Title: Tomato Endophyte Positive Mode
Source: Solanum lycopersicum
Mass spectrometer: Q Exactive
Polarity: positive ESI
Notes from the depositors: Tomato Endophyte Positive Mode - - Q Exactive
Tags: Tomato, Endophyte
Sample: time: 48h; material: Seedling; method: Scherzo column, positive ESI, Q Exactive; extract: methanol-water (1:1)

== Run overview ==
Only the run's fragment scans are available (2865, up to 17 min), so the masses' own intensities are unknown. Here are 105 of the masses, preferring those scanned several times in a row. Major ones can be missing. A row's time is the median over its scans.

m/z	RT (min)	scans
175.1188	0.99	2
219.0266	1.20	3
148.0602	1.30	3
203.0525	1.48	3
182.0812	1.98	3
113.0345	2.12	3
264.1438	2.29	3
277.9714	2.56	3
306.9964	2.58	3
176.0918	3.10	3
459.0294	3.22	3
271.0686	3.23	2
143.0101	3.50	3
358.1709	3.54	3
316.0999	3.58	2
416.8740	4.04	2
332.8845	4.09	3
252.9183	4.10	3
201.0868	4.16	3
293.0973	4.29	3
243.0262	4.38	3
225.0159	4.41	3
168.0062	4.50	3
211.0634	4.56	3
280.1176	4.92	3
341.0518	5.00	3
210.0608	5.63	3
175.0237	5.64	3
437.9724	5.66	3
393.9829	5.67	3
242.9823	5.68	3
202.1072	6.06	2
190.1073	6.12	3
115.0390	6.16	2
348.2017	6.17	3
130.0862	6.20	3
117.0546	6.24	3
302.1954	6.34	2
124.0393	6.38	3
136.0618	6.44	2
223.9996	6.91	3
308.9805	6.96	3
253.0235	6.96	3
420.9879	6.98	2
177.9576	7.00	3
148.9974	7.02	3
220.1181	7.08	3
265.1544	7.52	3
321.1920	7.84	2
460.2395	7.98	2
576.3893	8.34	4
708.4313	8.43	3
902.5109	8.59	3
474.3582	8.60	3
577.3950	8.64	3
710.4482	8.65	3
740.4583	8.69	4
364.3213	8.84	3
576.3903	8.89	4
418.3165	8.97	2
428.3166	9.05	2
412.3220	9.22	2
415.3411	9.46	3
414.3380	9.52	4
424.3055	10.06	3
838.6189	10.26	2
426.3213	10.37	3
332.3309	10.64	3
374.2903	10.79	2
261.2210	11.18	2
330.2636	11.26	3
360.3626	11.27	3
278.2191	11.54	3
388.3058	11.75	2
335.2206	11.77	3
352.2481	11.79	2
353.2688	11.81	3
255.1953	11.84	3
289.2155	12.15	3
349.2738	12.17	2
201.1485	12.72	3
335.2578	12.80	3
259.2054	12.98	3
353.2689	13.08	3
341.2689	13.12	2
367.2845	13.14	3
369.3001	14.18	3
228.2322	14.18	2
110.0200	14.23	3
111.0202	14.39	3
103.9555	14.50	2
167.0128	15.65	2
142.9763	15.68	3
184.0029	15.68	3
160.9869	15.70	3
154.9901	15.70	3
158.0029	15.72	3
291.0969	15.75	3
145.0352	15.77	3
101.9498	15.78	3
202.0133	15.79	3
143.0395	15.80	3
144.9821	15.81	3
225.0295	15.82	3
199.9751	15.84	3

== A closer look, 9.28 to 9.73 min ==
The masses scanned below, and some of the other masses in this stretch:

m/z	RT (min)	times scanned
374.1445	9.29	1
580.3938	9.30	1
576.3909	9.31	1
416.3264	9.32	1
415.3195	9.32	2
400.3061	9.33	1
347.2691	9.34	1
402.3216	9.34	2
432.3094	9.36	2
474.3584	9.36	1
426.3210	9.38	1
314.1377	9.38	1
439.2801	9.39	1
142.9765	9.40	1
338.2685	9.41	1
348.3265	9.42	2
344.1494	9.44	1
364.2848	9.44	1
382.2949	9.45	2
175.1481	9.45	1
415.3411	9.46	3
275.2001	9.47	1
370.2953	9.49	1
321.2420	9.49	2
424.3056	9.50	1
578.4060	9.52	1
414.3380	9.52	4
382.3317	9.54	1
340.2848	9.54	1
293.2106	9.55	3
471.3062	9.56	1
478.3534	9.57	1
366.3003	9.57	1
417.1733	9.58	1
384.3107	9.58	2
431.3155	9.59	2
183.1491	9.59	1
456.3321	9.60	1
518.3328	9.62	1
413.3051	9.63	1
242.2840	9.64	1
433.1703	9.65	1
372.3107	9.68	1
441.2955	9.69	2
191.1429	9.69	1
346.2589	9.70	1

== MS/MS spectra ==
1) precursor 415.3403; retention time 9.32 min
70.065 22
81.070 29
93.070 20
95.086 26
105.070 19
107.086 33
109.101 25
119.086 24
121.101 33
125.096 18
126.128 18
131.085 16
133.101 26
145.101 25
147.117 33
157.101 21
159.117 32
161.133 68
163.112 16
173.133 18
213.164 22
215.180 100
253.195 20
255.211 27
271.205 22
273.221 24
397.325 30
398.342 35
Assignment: Tentative composition C27H44NO2+. The selected precursor is its M+1 isotope peak.

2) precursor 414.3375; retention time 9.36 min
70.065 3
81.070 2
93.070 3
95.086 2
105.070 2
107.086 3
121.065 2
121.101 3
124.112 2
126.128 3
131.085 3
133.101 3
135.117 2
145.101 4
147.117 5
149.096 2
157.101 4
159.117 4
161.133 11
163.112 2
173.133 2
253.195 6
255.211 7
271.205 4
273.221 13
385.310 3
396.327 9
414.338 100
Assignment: The ion is C27H44NO2+. Class: Steroids and steroid derivatives.
Peak assignments: 70.065 C4H8N+ | 81.070 C6H9+ | 93.070 C7H9+ | 95.086 C7H11+ | 105.070 C8H9+ | 107.086 C8H11+ | 121.065 C8H9O+ | 121.101 C9H13+ | 124.112 C8H14N+ | 126.128 C8H16N+ | 131.085 C10H11+ | 133.101 C10H13+ | 135.117 C10H15+ | 145.101 C11H13+ | 147.117 C11H15+ | 149.096 C10H13O+ | 157.101 C12H13+ | 159.117 C12H15+ | 161.133 C12H17+ | 163.112 C11H15O+ | 173.133 C13H17+ | 253.195 C19H25+ | 255.211 C19H27+ | 271.205 C19H27O+ | 273.221 C19H29O+ | 385.310 C26H41O2+ | 396.327 C27H42NO+ | 414.338 precursor

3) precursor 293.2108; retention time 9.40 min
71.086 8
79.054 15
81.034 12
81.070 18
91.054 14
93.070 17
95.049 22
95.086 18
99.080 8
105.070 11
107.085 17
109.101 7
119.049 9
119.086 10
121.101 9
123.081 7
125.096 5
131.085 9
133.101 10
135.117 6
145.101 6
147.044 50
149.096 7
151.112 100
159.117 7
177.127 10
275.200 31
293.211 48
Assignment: The ion is C18H29O3+.
Peak assignments: 71.086 C5H11+ | 79.054 C6H7+ | 81.034 C5H5O+ | 81.070 C6H9+ | 91.054 C7H7+ | 93.070 C7H9+ | 95.049 C6H7O+ | 95.086 C7H11+ | 99.080 C6H11O+ | 105.070 C8H9+ | 107.085 C8H11+ | 109.101 C8H13+ | 119.049 C8H7O+ | 119.086 C9H11+ | 121.101 C9H13+ | 123.081 C8H11O+ | 125.096 C8H13O+ | 131.085 C10H11+ | 133.101 C10H13+ | 135.117 C10H15+ | 145.101 C11H13+ | 147.044 C9H7O2+ | 149.096 C10H13O+ | 151.112 C10H15O+ | 159.117 C12H15+ | 177.127 C12H17O+ | 275.200 C18H27O2+ | 293.211 precursor

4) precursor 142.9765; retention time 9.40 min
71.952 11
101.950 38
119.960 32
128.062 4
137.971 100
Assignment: Likely inorganic or metal-containing ion.

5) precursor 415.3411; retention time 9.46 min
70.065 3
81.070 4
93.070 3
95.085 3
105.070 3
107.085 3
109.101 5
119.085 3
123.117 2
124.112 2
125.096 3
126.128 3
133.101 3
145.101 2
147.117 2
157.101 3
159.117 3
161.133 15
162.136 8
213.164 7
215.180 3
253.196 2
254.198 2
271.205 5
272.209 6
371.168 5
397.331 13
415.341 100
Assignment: Tentative composition C27H44NO2+. The selected precursor is its M+1 isotope peak.

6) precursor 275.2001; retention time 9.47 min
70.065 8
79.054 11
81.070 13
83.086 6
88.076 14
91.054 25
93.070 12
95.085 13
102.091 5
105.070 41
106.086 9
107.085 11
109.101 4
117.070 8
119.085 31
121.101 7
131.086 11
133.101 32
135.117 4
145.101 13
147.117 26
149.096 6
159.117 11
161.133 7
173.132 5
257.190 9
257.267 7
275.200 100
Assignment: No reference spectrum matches. Formula: undetermined. Precursor loses H2O to 257.190. Low-mass fragments fit 173.132 C13H17+, 161.133 C12H17+, 159.117 C12H15+, 149.096 C10H13O+, 147.117 C11H15+, 145.101 C11H13+, 135.117 C10H15+, 133.101 C10H13+, 131.086 C10H11+, 121.101 C9H13+, 119.085 C9H11+, 117.070 C9H9+, 109.101 C8H13+, 107.085 C8H11+, 105.070 C8H9+, 95.085 C7H11+, 93.070 C7H9+, 91.054 C7H7+, 83.086 C6H11+, 81.070 C6H9+, 79.054 C6H7+, 70.065 C4H8N+. Often a marker: 91.054 (benzyl or tropylium), 70.065 (proline immonium); isomers are possible.

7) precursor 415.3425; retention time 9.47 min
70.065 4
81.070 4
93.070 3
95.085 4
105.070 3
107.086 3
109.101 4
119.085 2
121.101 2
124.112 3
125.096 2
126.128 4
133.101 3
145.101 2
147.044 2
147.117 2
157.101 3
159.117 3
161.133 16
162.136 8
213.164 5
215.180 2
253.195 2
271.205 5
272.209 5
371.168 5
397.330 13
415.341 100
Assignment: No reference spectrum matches. Formula: undetermined. Low-mass fragments fit 161.133 C12H17+, 159.117 C12H15+, 157.101 C12H13+, 147.117 C11H15+, 145.101 C11H13+, 133.101 C10H13+, 126.128 C8H16N+, 125.096 C8H13O+, 124.112 C8H14N+, 121.101 C9H13+, 119.085 C9H11+, 109.101 C8H13+, 107.086 C8H11+, 105.070 C8H9+, 95.085 C7H11+, 93.070 C7H9+, 81.070 C6H9+, 70.065 C4H8N+. Often a marker: 70.065 (proline immonium); isomers are possible.

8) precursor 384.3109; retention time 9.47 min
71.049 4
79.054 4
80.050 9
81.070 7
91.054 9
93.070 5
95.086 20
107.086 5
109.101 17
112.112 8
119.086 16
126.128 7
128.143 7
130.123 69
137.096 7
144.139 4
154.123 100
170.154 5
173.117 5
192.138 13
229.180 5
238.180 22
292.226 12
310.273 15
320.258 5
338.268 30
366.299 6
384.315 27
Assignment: The ion is C22H42NO4+.
Peak assignments: 71.049 C4H7O+ | 79.054 C6H7+ | 80.050 C5H6N+ | 81.070 C6H9+ | 91.054 C7H7+ | 93.070 C7H9+ | 95.086 C7H11+ | 107.086 C8H11+ | 109.101 C8H13+ | 112.112 C7H14N+ | 119.086 C9H11+ | 126.128 C8H16N+ | 128.143 C8H18N+ | 130.123 C7H16NO+ | 137.096 C9H13O+ | 154.123 C9H16NO+ | 170.154 C10H20NO+ | 173.117 C9H17O3+ | 192.138 C12H18NO+ | 229.180 C13H25O3+ | 238.180 C14H24NO2+ | 310.273 C19H36NO2+ | 320.258 C20H34NO2+ | 338.268 C20H36NO3+ | 366.299 C22H40NO3+ | 384.315 precursor

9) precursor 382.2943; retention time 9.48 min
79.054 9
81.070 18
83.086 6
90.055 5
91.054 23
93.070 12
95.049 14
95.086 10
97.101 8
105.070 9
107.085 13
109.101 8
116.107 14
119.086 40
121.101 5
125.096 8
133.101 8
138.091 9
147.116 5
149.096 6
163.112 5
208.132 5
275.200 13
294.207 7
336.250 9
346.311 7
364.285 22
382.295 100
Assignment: The ion is C22H40NO4+.
Peak assignments: 79.054 C6H7+ | 81.070 C6H9+ | 83.086 C6H11+ | 90.055 C3H8NO2+ | 91.054 C7H7+ | 93.070 C7H9+ | 95.049 C6H7O+ | 95.086 C7H11+ | 97.101 C7H13+ | 105.070 C8H9+ | 107.085 C8H11+ | 109.101 C8H13+ | 116.107 C6H14NO+ | 119.086 C9H11+ | 121.101 C9H13+ | 125.096 C8H13O+ | 133.101 C10H13+ | 138.091 C8H12NO+ | 147.116 C11H15+ | 149.096 C10H13O+ | 163.112 C11H15O+ | 208.132 C12H18NO2+ | 294.207 C17H28NO3+ | 364.285 C22H38NO3+ | 382.295 precursor

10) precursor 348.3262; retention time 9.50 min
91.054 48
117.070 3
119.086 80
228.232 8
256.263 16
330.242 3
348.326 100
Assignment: The ion is C23H42NO+. Class: Benzene and substituted derivatives.
Peak assignments: 91.054 C7H7+ | 119.086 C9H11+ | 228.232 C14H30NO+ | 256.263 C16H34NO+ | 348.326 precursor

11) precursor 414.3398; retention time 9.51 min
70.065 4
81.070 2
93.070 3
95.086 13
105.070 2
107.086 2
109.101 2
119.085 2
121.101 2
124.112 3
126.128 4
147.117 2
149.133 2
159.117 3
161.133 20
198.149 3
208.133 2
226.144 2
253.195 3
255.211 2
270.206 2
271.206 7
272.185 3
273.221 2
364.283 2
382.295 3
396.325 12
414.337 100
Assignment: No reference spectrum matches. Formula: undetermined. Low-mass fragments fit 161.133 C12H17+, 159.117 C12H15+, 149.133 C11H17+, 147.117 C11H15+, 126.128 C8H16N+, 124.112 C8H14N+, 121.101 C9H13+, 119.085 C9H11+, 109.101 C8H13+, 107.086 C8H11+, 105.070 C8H9+, 95.086 C7H11+, 93.070 C7H9+, 81.070 C6H9+, 70.065 C4H8N+. Often a marker: 70.065 (proline immonium); isomers are possible.

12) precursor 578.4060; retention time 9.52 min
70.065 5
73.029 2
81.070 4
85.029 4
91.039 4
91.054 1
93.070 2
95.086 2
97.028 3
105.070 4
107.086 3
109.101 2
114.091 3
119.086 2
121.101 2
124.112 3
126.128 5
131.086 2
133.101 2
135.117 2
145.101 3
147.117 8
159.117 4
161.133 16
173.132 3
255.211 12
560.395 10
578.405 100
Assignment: The ion is C33H56NO7+. Class: Steroids and steroid derivatives.
Peak assignments: 70.065 C4H8N+ | 73.029 C3H5O2+ | 81.070 C6H9+ | 85.029 C4H5O2+ | 91.039 C3H7O3+ | 91.054 C7H7+ | 93.070 C7H9+ | 95.086 C7H11+ | 97.028 C5H5O2+ | 105.070 C8H9+ | 107.086 C8H11+ | 109.101 C8H13+ | 114.091 C6H12NO+ | 119.086 C9H11+ | 121.101 C9H13+ | 124.112 C8H14N+ | 126.128 C8H16N+ | 131.086 C10H11+ | 133.101 C10H13+ | 135.117 C10H15+ | 145.101 C11H13+ | 147.117 C11H15+ | 159.117 C12H15+ | 161.133 C12H17+ | 173.132 C13H17+ | 255.211 C19H27+ | 560.395 C33H54NO6+ | 578.405 precursor

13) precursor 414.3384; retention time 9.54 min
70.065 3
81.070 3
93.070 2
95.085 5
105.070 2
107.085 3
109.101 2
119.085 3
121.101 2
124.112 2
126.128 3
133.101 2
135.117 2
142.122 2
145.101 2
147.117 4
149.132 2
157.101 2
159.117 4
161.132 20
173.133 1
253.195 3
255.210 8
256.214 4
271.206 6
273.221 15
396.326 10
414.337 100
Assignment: The ion is C27H44NO2+. Class: Steroids and steroid derivatives.
Peak assignments: 70.065 C4H8N+ | 81.070 C6H9+ | 93.070 C7H9+ | 95.085 C7H11+ | 105.070 C8H9+ | 107.085 C8H11+ | 109.101 C8H13+ | 119.085 C9H11+ | 121.101 C9H13+ | 124.112 C8H14N+ | 126.128 C8H16N+ | 133.101 C10H13+ | 135.117 C10H15+ | 142.122 C8H16NO+ | 145.101 C11H13+ | 147.117 C11H15+ | 149.132 C11H17+ | 157.101 C12H13+ | 159.117 C12H15+ | 161.132 C12H17+ | 173.133 C13H17+ | 253.195 C19H25+ | 255.210 C19H27+ | 271.206 C19H27O+ | 273.221 C19H29O+ | 396.326 C27H42NO+ | 414.337 precursor
Possible structures for C27H43NO2 [M+H]+ (probability): CC1CNC2=C(C1)OC1CC3C4CCC5CC(O)CCC5(C)C4CCC3(C)C1C2C 10% | CC1C=CC2(NC1)OC1CC3C4CCC5CC(O)CCC5(C)C4CCC3(C)C1C2C (in silico) 7% | CC1CN=C(C(C)C2CCC3C4CCC5CC(O)CCC5(C)C4CCC23C)C(=O)C1 4% | none of these 79%

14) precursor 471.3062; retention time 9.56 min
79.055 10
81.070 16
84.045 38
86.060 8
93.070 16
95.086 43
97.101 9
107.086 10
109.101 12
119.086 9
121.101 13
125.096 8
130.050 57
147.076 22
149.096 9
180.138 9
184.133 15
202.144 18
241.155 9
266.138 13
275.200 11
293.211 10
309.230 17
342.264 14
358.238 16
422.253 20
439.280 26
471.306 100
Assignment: Tentative composition C24H43N2O7+.
Peak assignments: 79.055 C6H7+ | 81.070 C6H9+ | 84.045 C4H6NO+ | 86.060 C4H8NO+ | 93.070 C7H9+ | 95.086 C7H11+ | 97.101 C7H13+ | 107.086 C8H11+ | 109.101 C8H13+ | 119.086 C9H11+ | 121.101 C9H13+ | 125.096 C8H13O+ | 130.050 C5H8NO3+ | 147.076 C5H11N2O3+ | 149.096 C10H13O+ | 180.138 C11H18NO+ | 184.133 C10H18NO2+ | 202.144 C10H20NO3+ | 241.155 C12H21N2O3+ | 266.138 C14H20NO4+ | 275.200 C18H27O2+ | 293.211 C18H29O3+ | 309.230 C18H31NO3+• | 342.264 C19H36NO4+ | 358.238 C22H32NO3+ | 422.253 C23H36NO6+ | 439.280 C23H39N2O6+ | 471.306 precursor

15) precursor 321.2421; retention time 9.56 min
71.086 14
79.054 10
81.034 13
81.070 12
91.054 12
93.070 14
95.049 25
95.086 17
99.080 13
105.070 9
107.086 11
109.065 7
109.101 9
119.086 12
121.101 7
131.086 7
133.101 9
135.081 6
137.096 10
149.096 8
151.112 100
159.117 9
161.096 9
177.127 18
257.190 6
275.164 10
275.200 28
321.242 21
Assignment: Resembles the [M+H]+ spectrum of FA 18:3;O (m/z 295.2268); the precursor differs by +C2H2. That gives C20H32O3 ([M+H]+). The formula is firmer than the structure.
Peak assignments: 71.086 C5H11+ | 79.054 C6H7+ | 81.034 C5H5O+ | 81.070 C6H9+ | 91.054 C7H7+ | 93.070 C7H9+ | 95.049 C6H7O+ | 95.086 C7H11+ | 99.080 C6H11O+ | 105.070 C8H9+ | 107.086 C8H11+ | 109.065 C7H9O+ | 109.101 C8H13+ | 119.086 C9H11+ | 121.101 C9H13+ | 131.086 C10H11+ | 133.101 C10H13+ | 135.081 C9H11O+ | 137.096 C9H13O+ | 149.096 C10H13O+ | 151.112 C10H15O+ | 159.117 C12H15+ | 161.096 C11H13O+ | 177.127 C12H17O+ | 321.242 precursor

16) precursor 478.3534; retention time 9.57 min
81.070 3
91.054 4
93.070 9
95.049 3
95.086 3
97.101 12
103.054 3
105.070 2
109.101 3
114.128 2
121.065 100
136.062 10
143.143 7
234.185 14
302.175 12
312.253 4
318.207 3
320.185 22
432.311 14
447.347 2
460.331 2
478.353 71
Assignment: Likely formula C28H47NO5 ([M+H]+, ion C28H48NO5+).
Peak assignments: 91.054 C7H7+ | 93.070 C7H9+ | 97.101 C7H13+ | 121.065 C8H9O+ | 143.143 C9H19O+ | 234.185 C15H24NO+ | 320.185 C18H26NO4+ | 432.311 C26H42NO4+ | 478.353 precursor

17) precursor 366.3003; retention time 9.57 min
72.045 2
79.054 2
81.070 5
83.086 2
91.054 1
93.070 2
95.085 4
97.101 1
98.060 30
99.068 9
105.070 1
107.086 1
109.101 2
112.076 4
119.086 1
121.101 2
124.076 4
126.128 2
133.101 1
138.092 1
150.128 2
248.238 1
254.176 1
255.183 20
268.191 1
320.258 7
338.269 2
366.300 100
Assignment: The ion is C22H40NO3+.
Peak assignments: 72.045 C3H6NO+ | 79.054 C6H7+ | 81.070 C6H9+ | 83.086 C6H11+ | 91.054 C7H7+ | 93.070 C7H9+ | 95.085 C7H11+ | 97.101 C7H13+ | 98.060 C5H8NO+ | 105.070 C8H9+ | 107.086 C8H11+ | 109.101 C8H13+ | 112.076 C6H10NO+ | 119.086 C9H11+ | 121.101 C9H13+ | 124.076 C7H10NO+ | 126.128 C8H16N+ | 133.101 C10H13+ | 138.092 C8H12NO+ | 150.128 C10H16N+ | 268.191 C15H26NO3+ | 320.258 C20H34NO2+ | 338.269 C20H36NO3+ | 366.300 precursor

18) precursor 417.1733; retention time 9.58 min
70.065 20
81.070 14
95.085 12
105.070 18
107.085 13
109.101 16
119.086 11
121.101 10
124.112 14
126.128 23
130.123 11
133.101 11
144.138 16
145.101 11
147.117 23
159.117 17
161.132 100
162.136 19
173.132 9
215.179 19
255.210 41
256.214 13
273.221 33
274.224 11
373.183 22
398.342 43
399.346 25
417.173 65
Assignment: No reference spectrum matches. Formula: undetermined. Precursor loses CO2 to 373.183. Low-mass fragments fit 173.132 C13H17+, 161.132 C12H17+, 159.117 C12H15+, 147.117 C11H15+, 145.101 C11H13+, 144.138 C8H18NO+, 133.101 C10H13+, 130.123 C7H16NO+, 126.128 C8H16N+, 124.112 C8H14N+, 121.101 C9H13+, 119.086 C9H11+, 109.101 C8H13+, 107.085 C8H11+, 105.070 C8H9+, 95.085 C7H11+, 81.070 C6H9+, 70.065 C4H8N+. Often a marker: 70.065 (proline immonium); isomers are possible.

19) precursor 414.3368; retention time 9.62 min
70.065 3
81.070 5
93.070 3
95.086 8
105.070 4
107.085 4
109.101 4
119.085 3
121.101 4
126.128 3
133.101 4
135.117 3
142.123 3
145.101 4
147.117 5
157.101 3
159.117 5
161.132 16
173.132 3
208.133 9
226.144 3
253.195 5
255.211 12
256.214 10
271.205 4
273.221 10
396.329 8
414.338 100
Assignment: The ion is C27H44NO2+. Class: Steroids and steroid derivatives.
Peak assignments: 70.065 C4H8N+ | 81.070 C6H9+ | 93.070 C7H9+ | 95.086 C7H11+ | 105.070 C8H9+ | 107.085 C8H11+ | 109.101 C8H13+ | 119.085 C9H11+ | 121.101 C9H13+ | 126.128 C8H16N+ | 133.101 C10H13+ | 135.117 C10H15+ | 142.123 C8H16NO+ | 145.101 C11H13+ | 147.117 C11H15+ | 157.101 C12H13+ | 159.117 C12H15+ | 161.132 C12H17+ | 173.132 C13H17+ | 208.133 C12H18NO2+ | 253.195 C19H25+ | 255.211 C19H27+ | 271.205 C19H27O+ | 273.221 C19H29O+ | 414.338 precursor
Possible structures for C27H43NO2 [M+H]+ (probability): CC1CNC2=C(C1)OC1CC3C4CCC5CC(O)CCC5(C)C4CCC3(C)C1C2C 10% | CC1C=CC2(NC1)OC1CC3C4CCC5CC(O)CCC5(C)C4CCC3(C)C1C2C (in silico) 7% | CC1CN=C(C(C)C2CCC3C4CCC5CC(O)CCC5(C)C4CCC23C)C(=O)C1 4% | none of these 79%

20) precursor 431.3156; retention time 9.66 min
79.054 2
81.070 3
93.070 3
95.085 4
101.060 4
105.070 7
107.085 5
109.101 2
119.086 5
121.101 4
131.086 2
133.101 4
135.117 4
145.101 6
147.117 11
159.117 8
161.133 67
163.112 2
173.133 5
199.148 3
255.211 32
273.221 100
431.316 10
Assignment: The ion is C27H43O4+. Class: Steroids and steroid derivatives.
Peak assignments: 101.060 C5H9O2+ | 105.070 C8H9+ | 107.085 C8H11+ | 119.086 C9H11+ | 121.101 C9H13+ | 133.101 C10H13+ | 135.117 C10H15+ | 145.101 C11H13+ | 147.117 C11H15+ | 159.117 C12H15+ | 161.133 C12H17+ | 173.133 C13H17+ | 255.211 C19H27+ | 273.221 C19H29O+ | 431.316 precursor

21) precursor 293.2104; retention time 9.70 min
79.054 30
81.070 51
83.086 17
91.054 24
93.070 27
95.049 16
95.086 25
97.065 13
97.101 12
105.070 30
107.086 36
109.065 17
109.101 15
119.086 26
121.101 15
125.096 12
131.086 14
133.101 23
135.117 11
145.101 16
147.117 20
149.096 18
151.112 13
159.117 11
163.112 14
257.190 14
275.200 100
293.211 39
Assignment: The ion is C18H29O3+. Class: Fatty Acyls.
Peak assignments: 79.054 C6H7+ | 81.070 C6H9+ | 83.086 C6H11+ | 91.054 C7H7+ | 93.070 C7H9+ | 95.049 C6H7O+ | 95.086 C7H11+ | 97.065 C6H9O+ | 97.101 C7H13+ | 105.070 C8H9+ | 107.086 C8H11+ | 109.065 C7H9O+ | 109.101 C8H13+ | 119.086 C9H11+ | 121.101 C9H13+ | 125.096 C8H13O+ | 131.086 C10H11+ | 133.101 C10H13+ | 135.117 C10H15+ | 145.101 C11H13+ | 147.117 C11H15+ | 149.096 C10H13O+ | 151.112 C10H15O+ | 159.117 C12H15+ | 163.112 C11H15O+ | 257.190 C18H25O+ | 275.200 C18H27O2+ | 293.211 precursor

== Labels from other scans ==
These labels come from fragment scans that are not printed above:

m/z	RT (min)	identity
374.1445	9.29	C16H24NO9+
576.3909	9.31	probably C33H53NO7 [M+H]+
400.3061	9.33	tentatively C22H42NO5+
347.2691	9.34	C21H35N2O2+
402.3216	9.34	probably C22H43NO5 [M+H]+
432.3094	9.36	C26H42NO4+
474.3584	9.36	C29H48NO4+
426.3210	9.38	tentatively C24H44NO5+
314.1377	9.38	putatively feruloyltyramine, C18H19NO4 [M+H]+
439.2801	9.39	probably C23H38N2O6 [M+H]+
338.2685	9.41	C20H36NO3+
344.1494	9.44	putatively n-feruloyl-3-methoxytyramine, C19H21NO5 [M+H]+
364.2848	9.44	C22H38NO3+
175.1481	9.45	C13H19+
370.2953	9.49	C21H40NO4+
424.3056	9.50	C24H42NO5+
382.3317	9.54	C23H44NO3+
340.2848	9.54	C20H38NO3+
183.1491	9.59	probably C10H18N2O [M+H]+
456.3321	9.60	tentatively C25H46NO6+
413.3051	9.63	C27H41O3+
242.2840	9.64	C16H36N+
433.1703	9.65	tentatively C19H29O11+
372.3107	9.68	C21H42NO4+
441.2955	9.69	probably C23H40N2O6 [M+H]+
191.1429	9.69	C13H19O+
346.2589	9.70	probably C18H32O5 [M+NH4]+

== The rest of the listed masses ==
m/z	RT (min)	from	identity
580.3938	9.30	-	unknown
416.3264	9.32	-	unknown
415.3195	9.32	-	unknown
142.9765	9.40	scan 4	probably an inorganic or metal-containing ion
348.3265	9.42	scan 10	C23H42NO+
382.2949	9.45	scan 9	C22H40NO4+
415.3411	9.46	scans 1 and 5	perhaps an isotope peak of C27H44NO2+
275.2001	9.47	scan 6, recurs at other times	unknown (perhaps background, or a peak's tail)
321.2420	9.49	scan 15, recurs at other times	probably C20H32O3 [M+H]+ (perhaps background, or a peak's tail)
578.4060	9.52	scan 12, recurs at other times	C33H56NO7+ (perhaps background, or a peak's tail)
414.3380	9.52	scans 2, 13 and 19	C27H44NO2+
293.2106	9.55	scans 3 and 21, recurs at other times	C18H29O3+ (perhaps background, or a peak's tail)
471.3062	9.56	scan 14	tentatively C24H43N2O7+
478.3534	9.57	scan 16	probably C28H47NO5 [M+H]+
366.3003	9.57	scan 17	C22H40NO3+
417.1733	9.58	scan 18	unknown
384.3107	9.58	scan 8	C22H42NO4+
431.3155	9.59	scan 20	C27H43O4+
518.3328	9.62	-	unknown